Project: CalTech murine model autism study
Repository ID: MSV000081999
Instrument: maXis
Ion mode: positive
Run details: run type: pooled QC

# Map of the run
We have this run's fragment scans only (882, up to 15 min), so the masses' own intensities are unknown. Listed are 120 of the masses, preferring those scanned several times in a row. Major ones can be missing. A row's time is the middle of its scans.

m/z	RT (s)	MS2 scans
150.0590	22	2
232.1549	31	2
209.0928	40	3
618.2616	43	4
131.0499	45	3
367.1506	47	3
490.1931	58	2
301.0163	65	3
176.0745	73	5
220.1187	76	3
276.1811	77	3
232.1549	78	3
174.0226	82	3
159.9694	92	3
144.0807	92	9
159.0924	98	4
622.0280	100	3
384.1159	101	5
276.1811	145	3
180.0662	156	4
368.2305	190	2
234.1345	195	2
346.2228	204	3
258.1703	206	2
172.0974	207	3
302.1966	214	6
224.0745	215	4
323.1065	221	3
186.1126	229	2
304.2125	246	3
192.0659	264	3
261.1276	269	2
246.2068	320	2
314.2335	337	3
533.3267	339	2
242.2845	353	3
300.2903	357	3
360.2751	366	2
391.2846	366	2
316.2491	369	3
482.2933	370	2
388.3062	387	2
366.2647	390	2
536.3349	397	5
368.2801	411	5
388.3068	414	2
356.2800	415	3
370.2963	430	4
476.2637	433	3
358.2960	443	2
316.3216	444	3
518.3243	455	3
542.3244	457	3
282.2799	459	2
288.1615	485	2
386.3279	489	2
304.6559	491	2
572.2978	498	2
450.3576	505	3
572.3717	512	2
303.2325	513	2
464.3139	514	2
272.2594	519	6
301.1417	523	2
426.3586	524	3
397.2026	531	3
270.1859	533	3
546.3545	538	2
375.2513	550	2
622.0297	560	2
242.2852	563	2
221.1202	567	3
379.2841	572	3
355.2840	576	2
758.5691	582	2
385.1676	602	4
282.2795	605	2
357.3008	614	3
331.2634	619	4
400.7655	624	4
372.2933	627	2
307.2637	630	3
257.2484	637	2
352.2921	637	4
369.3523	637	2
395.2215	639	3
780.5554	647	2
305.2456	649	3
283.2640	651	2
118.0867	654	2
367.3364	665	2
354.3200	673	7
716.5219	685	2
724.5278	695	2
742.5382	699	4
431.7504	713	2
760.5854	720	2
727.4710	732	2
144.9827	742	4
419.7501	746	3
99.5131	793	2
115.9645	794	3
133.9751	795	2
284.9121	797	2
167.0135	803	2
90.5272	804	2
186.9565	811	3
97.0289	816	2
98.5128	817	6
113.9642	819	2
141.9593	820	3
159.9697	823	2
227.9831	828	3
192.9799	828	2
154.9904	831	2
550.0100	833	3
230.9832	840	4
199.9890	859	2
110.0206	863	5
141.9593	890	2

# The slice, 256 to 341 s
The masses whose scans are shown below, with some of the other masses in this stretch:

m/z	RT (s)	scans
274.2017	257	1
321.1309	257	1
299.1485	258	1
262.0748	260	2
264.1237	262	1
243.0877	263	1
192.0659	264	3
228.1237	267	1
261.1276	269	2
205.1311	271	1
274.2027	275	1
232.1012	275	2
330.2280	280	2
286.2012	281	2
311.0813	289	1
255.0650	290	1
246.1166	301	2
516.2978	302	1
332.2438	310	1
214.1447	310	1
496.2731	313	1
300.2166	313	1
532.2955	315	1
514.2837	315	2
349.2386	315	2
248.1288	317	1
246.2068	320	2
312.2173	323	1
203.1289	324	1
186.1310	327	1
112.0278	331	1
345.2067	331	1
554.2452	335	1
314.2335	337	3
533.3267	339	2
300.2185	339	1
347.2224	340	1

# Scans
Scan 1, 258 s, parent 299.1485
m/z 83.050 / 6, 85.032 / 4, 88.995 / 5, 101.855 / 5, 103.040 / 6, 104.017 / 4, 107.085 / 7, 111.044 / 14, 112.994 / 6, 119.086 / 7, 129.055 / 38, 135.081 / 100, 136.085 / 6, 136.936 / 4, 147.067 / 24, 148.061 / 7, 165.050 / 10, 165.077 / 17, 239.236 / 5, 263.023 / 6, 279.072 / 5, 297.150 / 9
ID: Ion formula probably C15H23O6+. A better scan would help confirm this.
Chance of each structure for C15H22O6 [M+H]+: Cc1ccc(C2OCC(O)C(C(O)C(O)CO)O2)cc1C: 0.11; Cc1ccc(C2OC(CO)C(O)C(C(O)CO)O2)cc1C: 0.05; Cc1ccc(C2OCC(O)C(C(O)C(O)CO)O2)c(C)c1: 0.04; something else: 0.80

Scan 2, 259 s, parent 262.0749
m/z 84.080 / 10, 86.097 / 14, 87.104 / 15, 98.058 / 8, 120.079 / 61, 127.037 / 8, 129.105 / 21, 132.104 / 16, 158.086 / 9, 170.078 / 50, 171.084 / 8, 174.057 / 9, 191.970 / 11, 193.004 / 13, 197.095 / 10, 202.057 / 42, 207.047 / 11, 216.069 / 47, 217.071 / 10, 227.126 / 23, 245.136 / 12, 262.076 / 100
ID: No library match. Formula: undetermined. Small ions: 86.097 C5H12N+, 84.080 C5H10N+.

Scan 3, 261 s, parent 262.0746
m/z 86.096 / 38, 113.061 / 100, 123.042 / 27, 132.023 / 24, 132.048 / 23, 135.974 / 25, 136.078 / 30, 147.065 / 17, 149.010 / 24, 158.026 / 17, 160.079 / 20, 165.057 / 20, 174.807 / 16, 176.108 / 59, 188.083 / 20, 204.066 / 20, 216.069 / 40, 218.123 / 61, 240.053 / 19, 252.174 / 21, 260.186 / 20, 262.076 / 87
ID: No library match. Formula: undetermined. Mass differences fit CH2O2 to 216.069.

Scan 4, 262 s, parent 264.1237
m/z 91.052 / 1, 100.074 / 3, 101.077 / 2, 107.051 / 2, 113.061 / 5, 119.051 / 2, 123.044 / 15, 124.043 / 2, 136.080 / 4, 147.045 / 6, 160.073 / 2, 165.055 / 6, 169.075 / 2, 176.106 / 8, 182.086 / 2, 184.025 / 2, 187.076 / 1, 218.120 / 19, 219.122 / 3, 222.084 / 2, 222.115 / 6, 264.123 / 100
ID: Ion formula probably C14H18NO4+. A better scan would help confirm this.

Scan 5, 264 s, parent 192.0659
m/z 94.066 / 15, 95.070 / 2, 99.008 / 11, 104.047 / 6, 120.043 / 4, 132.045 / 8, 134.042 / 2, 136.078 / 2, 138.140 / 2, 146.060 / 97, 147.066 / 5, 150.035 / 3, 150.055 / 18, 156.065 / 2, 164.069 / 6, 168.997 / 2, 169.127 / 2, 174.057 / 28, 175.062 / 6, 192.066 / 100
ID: Likely formula C10H9NO3 ([M+H]+, ion C10H10NO3+). A better scan would help confirm this.

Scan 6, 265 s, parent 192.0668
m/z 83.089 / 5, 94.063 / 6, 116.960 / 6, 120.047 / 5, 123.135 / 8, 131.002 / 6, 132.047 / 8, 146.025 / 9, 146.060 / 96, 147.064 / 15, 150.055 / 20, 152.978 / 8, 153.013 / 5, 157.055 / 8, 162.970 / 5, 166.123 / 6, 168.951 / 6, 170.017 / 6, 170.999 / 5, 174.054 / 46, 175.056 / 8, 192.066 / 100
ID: Likely formula C10H9NO3 ([M+H]+, ion C10H10NO3+). A better scan would help confirm this.

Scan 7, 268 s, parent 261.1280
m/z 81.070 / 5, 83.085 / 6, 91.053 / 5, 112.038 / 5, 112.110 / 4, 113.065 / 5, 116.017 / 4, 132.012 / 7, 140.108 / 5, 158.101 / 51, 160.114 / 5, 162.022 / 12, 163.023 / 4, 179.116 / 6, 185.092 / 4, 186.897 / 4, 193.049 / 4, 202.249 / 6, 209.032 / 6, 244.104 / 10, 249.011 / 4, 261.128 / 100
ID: Fragment formulas: 162.022 C5H8NO3S+, 158.101 C8H16NS+, 140.108 C8H14NO+, 132.012 C4H6NO2S+, 83.085 C6H11+, 81.070 C6H9+. Ion formula probably C11H21N2O3S+.
Chance of each structure for C11H20N2O3S [M+H]+: 2-[(2-pentyl-1,3-thiazolidine-4-carbonyl)amino]acetic acid, CCCCCC1NC(C(=O)NCC(=O)O)CS1: 0.14; something else: 0.86

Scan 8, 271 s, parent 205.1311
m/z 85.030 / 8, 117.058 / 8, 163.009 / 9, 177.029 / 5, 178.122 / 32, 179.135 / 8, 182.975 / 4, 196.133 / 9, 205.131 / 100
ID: The ion is C10H18N2NaO+. This ion alone may not settle the call.

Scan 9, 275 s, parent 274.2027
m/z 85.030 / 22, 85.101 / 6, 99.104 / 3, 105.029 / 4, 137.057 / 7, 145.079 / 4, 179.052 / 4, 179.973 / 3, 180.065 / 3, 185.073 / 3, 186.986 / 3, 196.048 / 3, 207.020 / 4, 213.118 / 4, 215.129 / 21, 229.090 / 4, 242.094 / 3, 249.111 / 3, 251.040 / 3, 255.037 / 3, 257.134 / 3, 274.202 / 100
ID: The ion is C14H28NO4+. A better scan would help confirm this.

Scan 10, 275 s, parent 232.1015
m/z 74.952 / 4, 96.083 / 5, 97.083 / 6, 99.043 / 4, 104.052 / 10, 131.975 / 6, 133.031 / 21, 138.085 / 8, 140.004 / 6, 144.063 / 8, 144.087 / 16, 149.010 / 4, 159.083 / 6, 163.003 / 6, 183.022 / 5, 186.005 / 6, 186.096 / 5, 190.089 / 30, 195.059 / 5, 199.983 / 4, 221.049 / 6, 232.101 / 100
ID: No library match. Formula: undetermined. Mass differences fit CH2O2 to 186.096.

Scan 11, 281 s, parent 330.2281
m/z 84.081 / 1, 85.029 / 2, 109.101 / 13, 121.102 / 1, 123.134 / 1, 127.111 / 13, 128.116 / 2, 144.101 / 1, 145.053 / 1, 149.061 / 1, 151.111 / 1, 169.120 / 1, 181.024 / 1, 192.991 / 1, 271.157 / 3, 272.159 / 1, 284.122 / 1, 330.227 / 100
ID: Fragment formulas: 127.111 C8H15O+, 109.101 C8H13+, 85.029 C4H5O2+. The ion is C17H32NO5+.

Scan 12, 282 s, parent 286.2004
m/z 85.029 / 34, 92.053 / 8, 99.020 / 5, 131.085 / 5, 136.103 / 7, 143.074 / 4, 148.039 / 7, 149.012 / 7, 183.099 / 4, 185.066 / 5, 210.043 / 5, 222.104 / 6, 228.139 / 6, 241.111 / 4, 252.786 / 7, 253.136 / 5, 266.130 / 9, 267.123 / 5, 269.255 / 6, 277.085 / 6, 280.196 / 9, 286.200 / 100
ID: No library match. Formula: undetermined. Small ions: 85.029 C4H5O2+.

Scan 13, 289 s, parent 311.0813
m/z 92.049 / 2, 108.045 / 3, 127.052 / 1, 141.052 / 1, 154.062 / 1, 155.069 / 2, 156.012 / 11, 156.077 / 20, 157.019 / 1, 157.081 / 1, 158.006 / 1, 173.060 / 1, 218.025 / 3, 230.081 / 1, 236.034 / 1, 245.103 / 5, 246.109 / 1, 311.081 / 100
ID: Fragments: 218.025 C6H8N3O4S+, 156.077 C6H10N3O2+, 156.012 C6H6NO2S+, 108.045 C6H6NO+. [M+H]+ of C12H14N4O4S, probably Sulfadimethoxine, COc1cc(NS(=O)(=O)c2ccc(N)cc2)nc(OC)n1. Likely class: Benzene and substituted derivatives.
Chance of each structure for C12H14N4O4S [M+H]+: Sulfadimethoxine, COc1cc(NS(=O)(=O)c2ccc(N)cc2)nc(OC)n1: 0.79; sulphamoprine, COc1cc(OC)nc(NS(=O)(=O)c2ccc(N)cc2)n1: 0.09; Sulfadoxine, COc1ncnc(NS(=O)(=O)c2ccc(N)cc2)c1OC: 0.05; something else: 0.07

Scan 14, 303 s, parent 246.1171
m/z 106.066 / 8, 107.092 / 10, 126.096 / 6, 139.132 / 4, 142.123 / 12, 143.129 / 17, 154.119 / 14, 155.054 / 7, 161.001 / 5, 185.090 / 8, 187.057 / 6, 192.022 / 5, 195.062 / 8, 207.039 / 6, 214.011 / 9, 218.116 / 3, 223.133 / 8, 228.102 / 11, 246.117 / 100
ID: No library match. Formula: undetermined. Mass differences fit C3H9NO2 to 155.054.

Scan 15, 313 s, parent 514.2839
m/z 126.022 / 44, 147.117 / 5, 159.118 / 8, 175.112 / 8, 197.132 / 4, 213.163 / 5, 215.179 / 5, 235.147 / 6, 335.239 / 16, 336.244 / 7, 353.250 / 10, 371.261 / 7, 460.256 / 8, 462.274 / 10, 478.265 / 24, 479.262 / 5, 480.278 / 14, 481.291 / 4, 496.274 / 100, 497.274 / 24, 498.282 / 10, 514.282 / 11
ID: Assigned product ions: 496.274 C26H42NO6S+, 478.265 C26H40NO5S+, 335.239 C24H31O+, 126.022 C2H8NO3S+. Likely formula C26H43NO7S ([M+H]+, ion C26H44NO7S+). Likely class: Steroids and steroid derivatives.
Chance of each structure for C26H43NO7S [M+H]+: CC(CCC(=O)NCCS(=O)(=O)O)C1CCC2C3C(=O)C(O)C4CC(O)CCC4(C)C3CCC12C (in silico): 0.11; 7-oxo-taurodeoxycholate, CC(CCC(=O)NCCS(=O)(=O)O)C1CCC2C3C(=O)CC4CC(O)CCC4(C)C3CC(O)C12C: 0.09; something else: 0.80

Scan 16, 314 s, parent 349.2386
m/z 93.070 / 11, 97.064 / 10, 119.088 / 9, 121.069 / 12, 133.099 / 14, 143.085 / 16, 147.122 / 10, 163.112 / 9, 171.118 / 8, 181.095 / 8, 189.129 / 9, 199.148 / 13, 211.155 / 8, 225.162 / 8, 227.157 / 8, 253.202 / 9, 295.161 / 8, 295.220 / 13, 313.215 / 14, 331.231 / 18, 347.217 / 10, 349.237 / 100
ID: Assigned ions: 199.148 C15H19+, 93.070 C7H9+. The ion is C21H33O4+.

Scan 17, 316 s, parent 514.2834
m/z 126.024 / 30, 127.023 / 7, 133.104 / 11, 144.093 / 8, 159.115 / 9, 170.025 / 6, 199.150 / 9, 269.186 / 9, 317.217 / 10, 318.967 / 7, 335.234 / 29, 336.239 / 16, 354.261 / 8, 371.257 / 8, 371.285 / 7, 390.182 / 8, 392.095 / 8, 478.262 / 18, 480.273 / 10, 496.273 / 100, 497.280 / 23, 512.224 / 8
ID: Assigned product ions: 496.273 C26H42NO6S+, 478.262 C26H40NO5S+, 317.217 C17H33O3S+, 127.023 C6H7OS+. Ion formula probably C26H44NO7S+.
Chance of each structure for C26H43NO7S [M+H]+: 7-oxo-taurodeoxycholate, CC(CCC(=O)NCCS(=O)(=O)O)C1CCC2C3C(=O)CC4CC(O)CCC4(C)C3CC(O)C12C: 0.22; something else: 0.78

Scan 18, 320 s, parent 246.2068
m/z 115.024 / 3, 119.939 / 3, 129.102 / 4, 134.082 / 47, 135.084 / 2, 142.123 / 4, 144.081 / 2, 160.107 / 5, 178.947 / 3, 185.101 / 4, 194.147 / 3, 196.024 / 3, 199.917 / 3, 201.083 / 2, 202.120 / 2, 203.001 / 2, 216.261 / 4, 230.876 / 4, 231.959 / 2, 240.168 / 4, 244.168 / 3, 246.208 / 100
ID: Assigned product ions: 142.123 C8H16NO+, 134.082 C5H12NO3+. Likely formula C13H27NO3 ([M+H]+, ion C13H28NO3+). Likely class: Carboxylic acids and derivatives.

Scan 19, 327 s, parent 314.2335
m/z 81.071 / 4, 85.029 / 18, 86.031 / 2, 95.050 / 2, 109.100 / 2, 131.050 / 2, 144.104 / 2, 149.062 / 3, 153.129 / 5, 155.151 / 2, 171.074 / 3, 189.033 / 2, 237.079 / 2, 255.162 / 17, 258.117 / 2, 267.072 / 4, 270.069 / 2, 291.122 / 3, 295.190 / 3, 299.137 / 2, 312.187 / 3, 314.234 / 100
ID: Assigned ions: 153.129 C10H17O+, 131.050 C9H7O+, 95.050 C6H7O+, 85.029 C4H5O2+, 81.071 C6H9+. The ion is C17H32NO4+.

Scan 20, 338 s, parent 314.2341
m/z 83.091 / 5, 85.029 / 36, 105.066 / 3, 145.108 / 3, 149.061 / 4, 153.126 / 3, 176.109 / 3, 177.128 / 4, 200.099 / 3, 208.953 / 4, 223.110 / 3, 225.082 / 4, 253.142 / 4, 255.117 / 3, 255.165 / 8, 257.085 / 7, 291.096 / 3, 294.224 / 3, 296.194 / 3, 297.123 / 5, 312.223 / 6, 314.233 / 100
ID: Peaks explained: 149.061 C9H9O2+, 85.029 C4H5O2+. The ion is C17H32NO4+.

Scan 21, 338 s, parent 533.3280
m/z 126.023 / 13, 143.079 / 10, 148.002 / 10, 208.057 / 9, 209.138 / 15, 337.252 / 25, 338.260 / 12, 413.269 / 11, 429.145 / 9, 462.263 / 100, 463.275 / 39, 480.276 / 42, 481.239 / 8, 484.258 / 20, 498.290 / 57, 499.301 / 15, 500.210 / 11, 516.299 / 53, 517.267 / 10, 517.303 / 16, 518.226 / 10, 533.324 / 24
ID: Peaks explained: 516.299 C26H46NO7S+, 498.290 C26H44NO6S+, 463.275 C23H43O7S+. The ion is C26H49N2O7S+. Likely class: Steroids and steroid derivatives.

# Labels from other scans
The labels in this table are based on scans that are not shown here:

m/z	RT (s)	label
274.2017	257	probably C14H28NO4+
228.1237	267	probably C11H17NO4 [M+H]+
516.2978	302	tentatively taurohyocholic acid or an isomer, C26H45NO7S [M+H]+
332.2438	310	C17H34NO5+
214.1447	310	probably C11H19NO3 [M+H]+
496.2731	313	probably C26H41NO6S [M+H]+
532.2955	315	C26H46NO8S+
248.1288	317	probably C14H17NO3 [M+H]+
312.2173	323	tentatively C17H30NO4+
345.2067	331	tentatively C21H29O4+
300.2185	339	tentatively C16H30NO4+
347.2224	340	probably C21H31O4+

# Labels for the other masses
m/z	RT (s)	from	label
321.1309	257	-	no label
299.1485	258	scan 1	tentatively C15H23O6+
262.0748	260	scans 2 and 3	no label
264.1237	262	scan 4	tentatively C14H18NO4+
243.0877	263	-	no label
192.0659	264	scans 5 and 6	probably C10H9NO3 [M+H]+
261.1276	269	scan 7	tentatively C11H21N2O3S+
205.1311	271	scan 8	probably C10H18N2NaO+
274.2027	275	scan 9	probably C14H28NO4+
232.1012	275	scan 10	no label
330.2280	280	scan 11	C17H32NO5+
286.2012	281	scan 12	no label
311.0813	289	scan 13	likely Sulfadimethoxine, C12H14N4O4S [M+H]+, often an added standard
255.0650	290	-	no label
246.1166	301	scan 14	no label
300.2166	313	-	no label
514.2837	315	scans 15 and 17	probably C26H43NO7S [M+H]+
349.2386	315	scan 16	probably C21H33O4+
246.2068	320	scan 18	probably C13H27NO3 [M+H]+
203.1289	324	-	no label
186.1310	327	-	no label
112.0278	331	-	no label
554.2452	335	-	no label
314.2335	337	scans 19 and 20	probably C17H32NO4+
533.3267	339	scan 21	C26H49N2O7S+